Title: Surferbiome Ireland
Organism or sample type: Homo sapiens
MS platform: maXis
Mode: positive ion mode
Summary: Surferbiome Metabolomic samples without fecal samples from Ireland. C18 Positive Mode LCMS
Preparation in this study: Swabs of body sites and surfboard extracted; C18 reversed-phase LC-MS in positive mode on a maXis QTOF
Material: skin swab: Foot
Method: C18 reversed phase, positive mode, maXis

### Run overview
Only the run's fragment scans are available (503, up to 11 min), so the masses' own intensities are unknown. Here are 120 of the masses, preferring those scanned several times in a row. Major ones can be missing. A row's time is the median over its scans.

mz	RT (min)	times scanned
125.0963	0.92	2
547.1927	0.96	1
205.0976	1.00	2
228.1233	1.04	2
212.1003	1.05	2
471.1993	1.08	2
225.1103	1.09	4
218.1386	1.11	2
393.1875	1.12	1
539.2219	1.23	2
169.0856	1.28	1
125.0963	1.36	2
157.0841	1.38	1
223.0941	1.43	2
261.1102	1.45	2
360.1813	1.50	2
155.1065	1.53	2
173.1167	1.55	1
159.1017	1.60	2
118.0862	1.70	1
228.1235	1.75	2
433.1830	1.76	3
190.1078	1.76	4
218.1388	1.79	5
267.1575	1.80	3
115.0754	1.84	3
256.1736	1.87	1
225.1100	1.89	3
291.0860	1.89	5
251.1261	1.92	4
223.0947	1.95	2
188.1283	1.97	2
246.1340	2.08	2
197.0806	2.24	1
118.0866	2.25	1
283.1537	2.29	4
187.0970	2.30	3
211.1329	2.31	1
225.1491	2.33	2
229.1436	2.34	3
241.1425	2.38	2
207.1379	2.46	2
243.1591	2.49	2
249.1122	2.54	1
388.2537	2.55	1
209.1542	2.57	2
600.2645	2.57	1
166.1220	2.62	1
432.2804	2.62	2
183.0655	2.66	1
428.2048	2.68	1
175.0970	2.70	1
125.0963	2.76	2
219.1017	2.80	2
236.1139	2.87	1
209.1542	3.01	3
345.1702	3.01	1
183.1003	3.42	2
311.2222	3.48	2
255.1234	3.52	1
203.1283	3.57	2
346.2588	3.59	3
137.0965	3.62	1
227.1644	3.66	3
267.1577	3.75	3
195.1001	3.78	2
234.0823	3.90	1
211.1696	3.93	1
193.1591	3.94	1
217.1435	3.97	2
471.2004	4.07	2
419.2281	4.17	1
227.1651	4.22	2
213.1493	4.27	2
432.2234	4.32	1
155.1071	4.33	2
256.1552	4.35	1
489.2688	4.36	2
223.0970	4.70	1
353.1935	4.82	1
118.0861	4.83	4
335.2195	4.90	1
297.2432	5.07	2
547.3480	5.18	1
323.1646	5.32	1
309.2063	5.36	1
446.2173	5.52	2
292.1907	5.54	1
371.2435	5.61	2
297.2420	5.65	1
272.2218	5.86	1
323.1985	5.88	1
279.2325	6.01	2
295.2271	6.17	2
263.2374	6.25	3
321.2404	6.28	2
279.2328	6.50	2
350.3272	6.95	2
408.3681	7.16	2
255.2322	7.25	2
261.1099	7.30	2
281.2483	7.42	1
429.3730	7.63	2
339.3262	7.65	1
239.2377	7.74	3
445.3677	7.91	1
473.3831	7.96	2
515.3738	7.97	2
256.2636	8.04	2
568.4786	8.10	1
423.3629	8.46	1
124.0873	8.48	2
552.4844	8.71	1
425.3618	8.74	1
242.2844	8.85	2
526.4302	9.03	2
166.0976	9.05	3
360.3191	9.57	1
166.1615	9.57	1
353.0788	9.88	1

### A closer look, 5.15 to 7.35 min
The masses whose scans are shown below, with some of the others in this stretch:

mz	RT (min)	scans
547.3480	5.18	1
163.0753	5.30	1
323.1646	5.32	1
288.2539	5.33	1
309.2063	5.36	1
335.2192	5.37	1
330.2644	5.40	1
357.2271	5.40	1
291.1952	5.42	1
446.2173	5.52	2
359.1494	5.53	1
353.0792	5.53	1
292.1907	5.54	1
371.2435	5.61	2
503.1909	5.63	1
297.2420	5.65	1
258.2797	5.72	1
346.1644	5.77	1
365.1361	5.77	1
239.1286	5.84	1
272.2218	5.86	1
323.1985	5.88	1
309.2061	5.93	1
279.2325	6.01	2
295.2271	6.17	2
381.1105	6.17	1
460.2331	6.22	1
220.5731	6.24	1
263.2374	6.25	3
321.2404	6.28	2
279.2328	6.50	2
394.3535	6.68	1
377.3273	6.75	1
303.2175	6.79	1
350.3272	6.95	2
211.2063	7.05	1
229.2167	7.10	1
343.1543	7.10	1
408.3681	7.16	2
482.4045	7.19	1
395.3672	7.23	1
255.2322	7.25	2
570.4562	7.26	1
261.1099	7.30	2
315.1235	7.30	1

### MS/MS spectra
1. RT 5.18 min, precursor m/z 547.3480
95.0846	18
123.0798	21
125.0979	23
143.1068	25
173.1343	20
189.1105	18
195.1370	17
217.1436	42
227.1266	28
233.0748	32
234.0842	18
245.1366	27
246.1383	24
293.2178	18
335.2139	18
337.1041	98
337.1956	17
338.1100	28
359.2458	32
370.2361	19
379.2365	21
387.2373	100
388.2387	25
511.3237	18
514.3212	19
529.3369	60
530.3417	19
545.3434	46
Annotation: Tentative composition C28H51O10+. This scan alone may not settle the call.

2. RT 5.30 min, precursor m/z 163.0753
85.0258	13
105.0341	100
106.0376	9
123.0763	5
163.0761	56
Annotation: Ion formula C10H11O2+; adduct and structure open. Estimated probability 0.99.
Structure candidates, most likely first: Benzoylacetone, CC(=O)CC(=O)c1ccccc1 as [M+H]+, p=0.18; Allyl benzoate, C=CCOC(=O)c1ccccc1 as [M+H]+, p=0.05; 3-hydroxypropyl benzoate, O=C(OCCCO)c1ccccc1 as [M+H-H2O]+, p=0.04; not listed, p=0.73
Assigned peaks: m/z 105.0341 C7H5O+ (loss of C3H6O); m/z 163.0761 precursor

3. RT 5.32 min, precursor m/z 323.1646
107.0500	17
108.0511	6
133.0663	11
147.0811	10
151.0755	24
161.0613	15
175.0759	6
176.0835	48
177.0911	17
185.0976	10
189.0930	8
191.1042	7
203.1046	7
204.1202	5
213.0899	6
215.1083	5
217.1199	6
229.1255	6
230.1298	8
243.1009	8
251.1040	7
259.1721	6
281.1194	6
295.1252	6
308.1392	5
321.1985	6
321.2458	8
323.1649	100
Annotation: Tentative composition C21H23O3+. This scan alone may not settle the call. Estimated probability 0.76.
Assigned peaks: m/z 107.0500 C7H7O+; m/z 147.0811 C10H11O+; m/z 151.0755 C9H11O2+; m/z 175.0759 C11H11O2+; m/z 176.0835 C11H12O2+•; m/z 177.0911 C11H13O2+; m/z 213.0899 C14H13O2+; m/z 230.1298 C15H18O2+•; m/z 243.1009 C15H15O3+ (loss of C6H8); m/z 308.1392 C20H20O3+•; m/z 323.1649 precursor

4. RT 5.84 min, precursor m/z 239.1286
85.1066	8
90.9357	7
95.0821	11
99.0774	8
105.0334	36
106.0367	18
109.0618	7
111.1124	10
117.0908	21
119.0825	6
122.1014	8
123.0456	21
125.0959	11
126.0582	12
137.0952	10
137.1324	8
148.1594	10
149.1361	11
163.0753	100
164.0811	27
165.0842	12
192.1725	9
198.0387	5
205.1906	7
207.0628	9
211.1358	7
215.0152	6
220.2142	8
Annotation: C13H19O4+; most likely C13H18O4 as [M+H]+. No structure assigned. Estimated probability 0.94. Class: Benzene and substituted derivatives.
Structure candidates for C13H18O4 [M+H]+, most likely first: 1-(2-hydroxypropoxy)propan-2-yl benzoate, CC(O)COCC(C)OC(=O)c1ccccc1, p=0.38; 1-(1-hydroxypropan-2-yloxy)propan-2-yl benzoate, CC(CO)OCC(C)OC(=O)c1ccccc1, p=0.10; not listed, p=0.52
Assigned peaks: m/z 105.0334 C7H5O+; m/z 117.0908 C6H13O2+; m/z 125.0959 C8H13O+; m/z 137.0952 C9H13O+; m/z 137.1324 C10H17+; m/z 163.0753 C10H11O2+ (loss of C3H8O2)

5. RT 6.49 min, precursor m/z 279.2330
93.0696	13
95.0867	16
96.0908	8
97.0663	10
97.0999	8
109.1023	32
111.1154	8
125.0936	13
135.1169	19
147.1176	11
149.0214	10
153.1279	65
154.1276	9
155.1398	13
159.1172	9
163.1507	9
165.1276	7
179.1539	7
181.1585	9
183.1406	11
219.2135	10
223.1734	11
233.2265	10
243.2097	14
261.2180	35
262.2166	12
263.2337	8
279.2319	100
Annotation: Ion formula C18H31O2+; adduct and structure open.

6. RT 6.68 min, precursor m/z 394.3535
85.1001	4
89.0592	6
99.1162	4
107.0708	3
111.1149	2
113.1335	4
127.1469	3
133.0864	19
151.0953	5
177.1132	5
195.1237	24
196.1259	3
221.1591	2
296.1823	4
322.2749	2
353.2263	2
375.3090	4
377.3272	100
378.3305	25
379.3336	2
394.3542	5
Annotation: C21H48NO5+; most likely C21H44O5 as [M+NH4]+. No structure assigned. Estimated probability 0.97. Class: Organooxygen compounds.
Structure candidates for C21H44O5 [M+NH4]+, most likely first: 2-[2-[2-(2-tridecoxyethoxy)ethoxy]ethoxy]ethanol, CCCCCCCCCCCCCOCCOCCOCCOCCO, p=0.24; 2-[2-[2-[2-(11-methyldodecoxy)ethoxy]ethoxy]ethoxy]ethanol, CC(C)CCCCCCCCCCOCCOCCOCCOCCO, p=0.10; CCCCCCCCCC(C)CCOCCOCCOCCOCCO (in silico), p=0.03; not listed, p=0.63
Assigned peaks: m/z 195.1237 C8H19O5+; m/z 377.3272 C21H45O5+ (loss of NH3); m/z 394.3542 precursor

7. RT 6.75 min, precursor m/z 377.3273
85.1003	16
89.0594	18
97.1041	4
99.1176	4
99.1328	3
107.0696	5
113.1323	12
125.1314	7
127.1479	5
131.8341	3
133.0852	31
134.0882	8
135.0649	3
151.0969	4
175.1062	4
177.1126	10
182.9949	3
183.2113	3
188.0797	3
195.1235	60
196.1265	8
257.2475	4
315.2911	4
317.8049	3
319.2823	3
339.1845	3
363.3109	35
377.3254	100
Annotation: Comes out with scan 6, and together they fit one molecule, C21H44O5, as [M+NH4]+ there and [M+H]+ here. That would make the ion C21H45O5+.
Structure candidates for C21H44O5 [M+H]+, most likely first: 2-[2-[2-(2-tridecoxyethoxy)ethoxy]ethoxy]ethanol, CCCCCCCCCCCCCOCCOCCOCCOCCO, p=0.43; 2-[2-[2-[2-(11-methyldodecoxy)ethoxy]ethoxy]ethoxy]ethanol, CC(C)CCCCCCCCCCOCCOCCOCCOCCO, p=0.05; not listed, p=0.52
Assigned peaks: m/z 85.1003 C6H13+; m/z 99.1176 C7H15+; m/z 107.0696 C4H11O3+; m/z 113.1323 C8H17+; m/z 127.1479 C9H19+; m/z 135.0649 C5H11O4+; m/z 151.0969 C6H15O4+; m/z 183.2113 C13H27+; m/z 195.1235 C8H19O5+; m/z 257.2475 C16H33O2+; m/z 315.2911 C19H39O3+ (loss of C2H6O2); m/z 319.2823 C18H39O4+ (loss of C3H6O); m/z 363.3109 C20H43O5+ (loss of CH2); m/z 377.3254 precursor

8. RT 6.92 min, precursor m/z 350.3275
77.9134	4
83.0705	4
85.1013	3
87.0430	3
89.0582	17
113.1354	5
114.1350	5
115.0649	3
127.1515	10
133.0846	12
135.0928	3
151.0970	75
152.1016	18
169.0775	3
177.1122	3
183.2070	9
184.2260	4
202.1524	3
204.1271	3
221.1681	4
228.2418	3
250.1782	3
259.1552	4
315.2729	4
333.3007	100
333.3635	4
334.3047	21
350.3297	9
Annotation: Tentative composition C19H44NO4+. This scan alone may not settle the call. Estimated probability 0.72.
Structure candidates for C19H40O4 [M+NH4]+, most likely first: 2-[2-(2-tridecoxyethoxy)ethoxy]ethanol, CCCCCCCCCCCCCOCCOCCOCCO, p=0.32; not listed, p=0.68
Assigned peaks: m/z 151.0970 C6H15O4+; m/z 333.3007 C19H41O4+ (loss of NH3); m/z 350.3297 precursor

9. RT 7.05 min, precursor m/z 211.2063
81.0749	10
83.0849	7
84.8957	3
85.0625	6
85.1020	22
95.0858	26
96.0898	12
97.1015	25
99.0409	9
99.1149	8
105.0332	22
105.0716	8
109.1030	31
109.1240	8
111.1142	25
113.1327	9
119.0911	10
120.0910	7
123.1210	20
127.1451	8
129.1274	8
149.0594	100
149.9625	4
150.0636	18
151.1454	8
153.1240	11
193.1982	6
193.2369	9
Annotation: Ion formula C14H27O+; adduct and structure open. This scan alone may not settle the call. Much of the strong signal is not assigned to this ion.

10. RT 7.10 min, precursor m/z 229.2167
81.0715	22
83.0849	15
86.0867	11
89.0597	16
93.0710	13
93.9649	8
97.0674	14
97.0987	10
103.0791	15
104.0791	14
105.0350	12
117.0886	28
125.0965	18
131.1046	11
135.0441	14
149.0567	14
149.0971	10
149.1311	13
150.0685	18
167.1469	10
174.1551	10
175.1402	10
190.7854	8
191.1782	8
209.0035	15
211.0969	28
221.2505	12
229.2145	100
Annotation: Tentative composition C14H29O2+. Much of the strong signal is not assigned to this ion.

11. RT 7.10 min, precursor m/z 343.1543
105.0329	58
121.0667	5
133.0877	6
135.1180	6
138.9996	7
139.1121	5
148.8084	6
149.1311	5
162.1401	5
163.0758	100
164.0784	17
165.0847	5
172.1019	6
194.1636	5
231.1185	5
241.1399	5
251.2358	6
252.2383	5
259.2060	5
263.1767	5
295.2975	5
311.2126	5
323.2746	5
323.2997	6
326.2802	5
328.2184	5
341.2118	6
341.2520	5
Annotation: [M+H]+ of C20H22O5; a weak lead is Di(propylene glycol) dibenzoate, CC(COCC(C)OC(=O)c1ccccc1)OC(=O)c1ccccc1 or something close to it. Estimated probability 0.68.
Structure candidates for C20H22O5 [M+H]+, most likely first: Di(propylene glycol) dibenzoate, CC(COCC(C)OC(=O)c1ccccc1)OC(=O)c1ccccc1, p=0.43; 2-(2-benzoyloxypropoxy)propyl benzoate, CC(COC(=O)c1ccccc1)OCC(C)OC(=O)c1ccccc1, p=0.20; 3-(3-benzoyloxypropoxy)propyl benzoate, O=C(OCCCOCCCOC(=O)c1ccccc1)c1ccccc1, p=0.08; not listed, p=0.29
Assigned peaks: m/z 105.0329 C7H5O+; m/z 139.1121 C9H15O+; m/z 163.0758 C10H11O2+

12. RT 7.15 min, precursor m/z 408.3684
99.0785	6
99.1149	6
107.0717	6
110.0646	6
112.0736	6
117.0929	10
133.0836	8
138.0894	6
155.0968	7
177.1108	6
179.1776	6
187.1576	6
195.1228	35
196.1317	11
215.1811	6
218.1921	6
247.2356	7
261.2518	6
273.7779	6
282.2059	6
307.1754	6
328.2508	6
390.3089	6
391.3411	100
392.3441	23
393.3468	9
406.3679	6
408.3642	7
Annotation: Tentative composition C22H50NO5+. Estimated probability 0.57.
Structure candidates for C22H46O5 [M+NH4]+, most likely first: 2-[2-[2-(2-tetradecoxyethoxy)ethoxy]ethoxy]ethanol, CCCCCCCCCCCCCCOCCOCCOCCOCCO, p=0.38; not listed, p=0.62
Assigned peaks: m/z 195.1228 C8H19O5+; m/z 391.3411 C22H47O5+ (loss of NH3); m/z 408.3642 precursor

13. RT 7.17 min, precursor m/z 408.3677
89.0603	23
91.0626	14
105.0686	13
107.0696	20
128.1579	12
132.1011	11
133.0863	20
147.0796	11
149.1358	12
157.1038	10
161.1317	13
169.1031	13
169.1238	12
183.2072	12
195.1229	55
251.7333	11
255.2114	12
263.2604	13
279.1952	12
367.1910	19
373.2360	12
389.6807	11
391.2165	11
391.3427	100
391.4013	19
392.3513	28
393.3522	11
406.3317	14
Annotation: Tentative composition C22H50NO5+. This scan alone may not settle the call.

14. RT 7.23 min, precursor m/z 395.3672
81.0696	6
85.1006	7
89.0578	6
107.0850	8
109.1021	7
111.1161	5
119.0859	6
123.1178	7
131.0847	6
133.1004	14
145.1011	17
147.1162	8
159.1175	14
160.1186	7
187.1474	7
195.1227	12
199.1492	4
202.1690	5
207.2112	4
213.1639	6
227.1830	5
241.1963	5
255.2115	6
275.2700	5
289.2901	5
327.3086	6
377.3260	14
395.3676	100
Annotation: Tentative composition C29H47+. Estimated probability 0.85. Class: Steroids and steroid derivatives. This scan alone may not settle the call.
Structure candidates, most likely first: Ikshusterol, CCC(CCC(C)C1CCC2C3C(O)C=C4CC(O)CCC4(C)C3CCC12C)C(C)C as [M+H-2H2O]+, p=0.15; Stigmast-4-ene-3,6-diol, CCC(CCC(C)C1CCC2C3CC(O)C4=CC(O)CCC4(C)C3CCC12C)C(C)C as [M+H-2H2O]+, p=0.04; CCC(CCC(C)C1CCC2C3C=CC4=CC=CCC4(C)C3CCC12C)C(C)C as [M+H]+, p=0.03; not listed, p=0.78
Assigned peaks: m/z 81.0696 C6H9+; m/z 85.1006 C6H13+; m/z 107.0850 C8H11+; m/z 109.1021 C8H13+; m/z 111.1161 C8H15+; m/z 119.0859 C9H11+; m/z 123.1178 C9H15+; m/z 131.0847 C10H11+; m/z 133.1004 C10H13+; m/z 145.1011 C11H13+; m/z 147.1162 C11H15+; m/z 159.1175 C12H15+; m/z 187.1474 C14H19+; m/z 199.1492 C15H19+; m/z 207.2112 C15H27+; m/z 213.1639 C16H21+; m/z 241.1963 C18H25+; m/z 255.2115 C19H27+; m/z 289.2901 C21H37+; m/z 395.3676 precursor

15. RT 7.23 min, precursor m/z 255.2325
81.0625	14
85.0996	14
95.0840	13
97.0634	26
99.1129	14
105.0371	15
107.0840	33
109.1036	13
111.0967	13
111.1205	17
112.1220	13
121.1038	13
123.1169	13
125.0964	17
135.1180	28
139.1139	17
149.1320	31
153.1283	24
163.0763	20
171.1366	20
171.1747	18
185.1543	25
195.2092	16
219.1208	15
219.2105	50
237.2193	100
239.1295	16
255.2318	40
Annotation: Ion formula C16H31O2+; adduct and structure open. This scan alone may not settle the call. Much of the strong signal is not assigned to this ion.

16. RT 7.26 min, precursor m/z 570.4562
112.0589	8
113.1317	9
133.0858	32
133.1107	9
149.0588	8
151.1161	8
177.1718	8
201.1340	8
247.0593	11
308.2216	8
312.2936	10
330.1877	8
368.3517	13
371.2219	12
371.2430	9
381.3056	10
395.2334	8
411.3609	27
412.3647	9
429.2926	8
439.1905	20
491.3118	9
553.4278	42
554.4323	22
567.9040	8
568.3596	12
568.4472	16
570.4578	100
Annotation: Neutral losses: NH3 to 553.4278. Small ions: 113.1317 C8H17+.

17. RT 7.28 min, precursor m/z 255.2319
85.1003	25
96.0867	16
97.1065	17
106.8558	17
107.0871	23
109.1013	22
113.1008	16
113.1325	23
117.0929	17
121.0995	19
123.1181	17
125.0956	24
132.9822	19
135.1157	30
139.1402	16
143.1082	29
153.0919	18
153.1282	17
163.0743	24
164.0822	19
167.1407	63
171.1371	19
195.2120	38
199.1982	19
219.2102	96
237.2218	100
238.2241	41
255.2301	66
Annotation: Ion formula C16H31O2+; adduct and structure open.

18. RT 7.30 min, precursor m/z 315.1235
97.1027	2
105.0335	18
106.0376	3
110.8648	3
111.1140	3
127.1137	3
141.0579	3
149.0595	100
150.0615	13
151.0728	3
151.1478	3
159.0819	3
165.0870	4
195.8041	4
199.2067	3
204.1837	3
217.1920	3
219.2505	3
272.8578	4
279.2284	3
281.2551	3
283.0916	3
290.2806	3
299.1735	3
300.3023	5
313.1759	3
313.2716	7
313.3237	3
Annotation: C18H19O5+; most likely C18H18O5 as [M+H]+. No structure assigned. This scan alone may not settle the call. Estimated probability 0.77.
Structure candidates for C18H18O5 [M+H]+, most likely first: Diethylene glycol dibenzoate, O=C(OCCOCCOC(=O)c1ccccc1)c1ccccc1, p=0.34; not listed, p=0.66
Assigned peaks: m/z 105.0335 C7H5O+; m/z 149.0595 C9H9O2+

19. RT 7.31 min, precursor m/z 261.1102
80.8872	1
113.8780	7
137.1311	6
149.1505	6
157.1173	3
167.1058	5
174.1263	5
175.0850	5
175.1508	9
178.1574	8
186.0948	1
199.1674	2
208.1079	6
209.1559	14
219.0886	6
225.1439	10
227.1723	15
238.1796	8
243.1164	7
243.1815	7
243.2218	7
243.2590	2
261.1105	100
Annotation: Tentative composition C13H18NaO4+. This ion alone may not settle the call.

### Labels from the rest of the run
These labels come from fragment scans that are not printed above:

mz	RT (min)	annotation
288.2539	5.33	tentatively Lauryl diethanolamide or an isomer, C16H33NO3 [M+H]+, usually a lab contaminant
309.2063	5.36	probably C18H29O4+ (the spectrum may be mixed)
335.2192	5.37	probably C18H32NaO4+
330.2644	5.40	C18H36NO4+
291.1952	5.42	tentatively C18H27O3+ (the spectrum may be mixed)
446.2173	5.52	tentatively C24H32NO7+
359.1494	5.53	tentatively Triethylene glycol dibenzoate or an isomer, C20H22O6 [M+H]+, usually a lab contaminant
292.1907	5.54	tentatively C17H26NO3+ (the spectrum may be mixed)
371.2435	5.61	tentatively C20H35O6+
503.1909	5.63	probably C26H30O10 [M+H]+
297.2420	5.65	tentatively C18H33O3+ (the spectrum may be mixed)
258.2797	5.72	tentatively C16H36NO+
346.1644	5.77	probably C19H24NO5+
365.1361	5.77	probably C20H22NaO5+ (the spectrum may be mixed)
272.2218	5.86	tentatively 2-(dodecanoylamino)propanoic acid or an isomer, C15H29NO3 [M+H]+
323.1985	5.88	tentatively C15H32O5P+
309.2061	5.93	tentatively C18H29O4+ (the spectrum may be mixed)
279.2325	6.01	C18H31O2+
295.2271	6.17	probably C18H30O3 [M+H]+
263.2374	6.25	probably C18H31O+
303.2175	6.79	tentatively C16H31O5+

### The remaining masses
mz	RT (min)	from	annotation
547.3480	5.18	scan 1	tentatively C28H51O10+
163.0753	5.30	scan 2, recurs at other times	C10H11O2+ (perhaps background, or a peak's tail)
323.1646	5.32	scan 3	tentatively C21H23O3+
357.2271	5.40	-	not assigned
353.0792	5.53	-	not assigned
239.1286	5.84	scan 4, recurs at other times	probably C13H18O4 [M+H]+ (perhaps background, or a peak's tail)
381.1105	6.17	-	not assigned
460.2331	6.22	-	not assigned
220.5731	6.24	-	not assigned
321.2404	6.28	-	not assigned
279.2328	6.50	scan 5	probably C18H31O2+
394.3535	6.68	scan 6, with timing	probably [M+NH4]+ of the molecule that gives 377.3273 (C21H44O5)
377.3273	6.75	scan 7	probably C21H44O5 [M+H]+
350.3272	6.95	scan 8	tentatively C19H44NO4+
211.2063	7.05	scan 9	probably C14H27O+ (the spectrum may be mixed)
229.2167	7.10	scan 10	tentatively C14H29O2+ (the spectrum may be mixed)
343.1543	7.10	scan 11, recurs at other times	tentatively Di(propylene glycol) dibenzoate or an isomer, C20H22O5 [M+H]+, usually a lab contaminant (perhaps background, or a peak's tail)
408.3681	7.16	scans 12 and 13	tentatively C22H50NO5+
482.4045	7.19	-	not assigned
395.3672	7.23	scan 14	tentatively C29H47+
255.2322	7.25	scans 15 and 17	probably C16H31O2+ (the spectrum may be mixed)
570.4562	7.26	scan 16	not assigned
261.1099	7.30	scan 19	tentatively C13H18NaO4+
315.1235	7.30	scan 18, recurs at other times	probably C18H18O5 [M+H]+ (perhaps background, or a peak's tail)

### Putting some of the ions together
- At 6.75 min, 2 masses probably come from one molecule, C21H44O5: 377.3273 [M+H]+ and 394.3535 [M+NH4]+.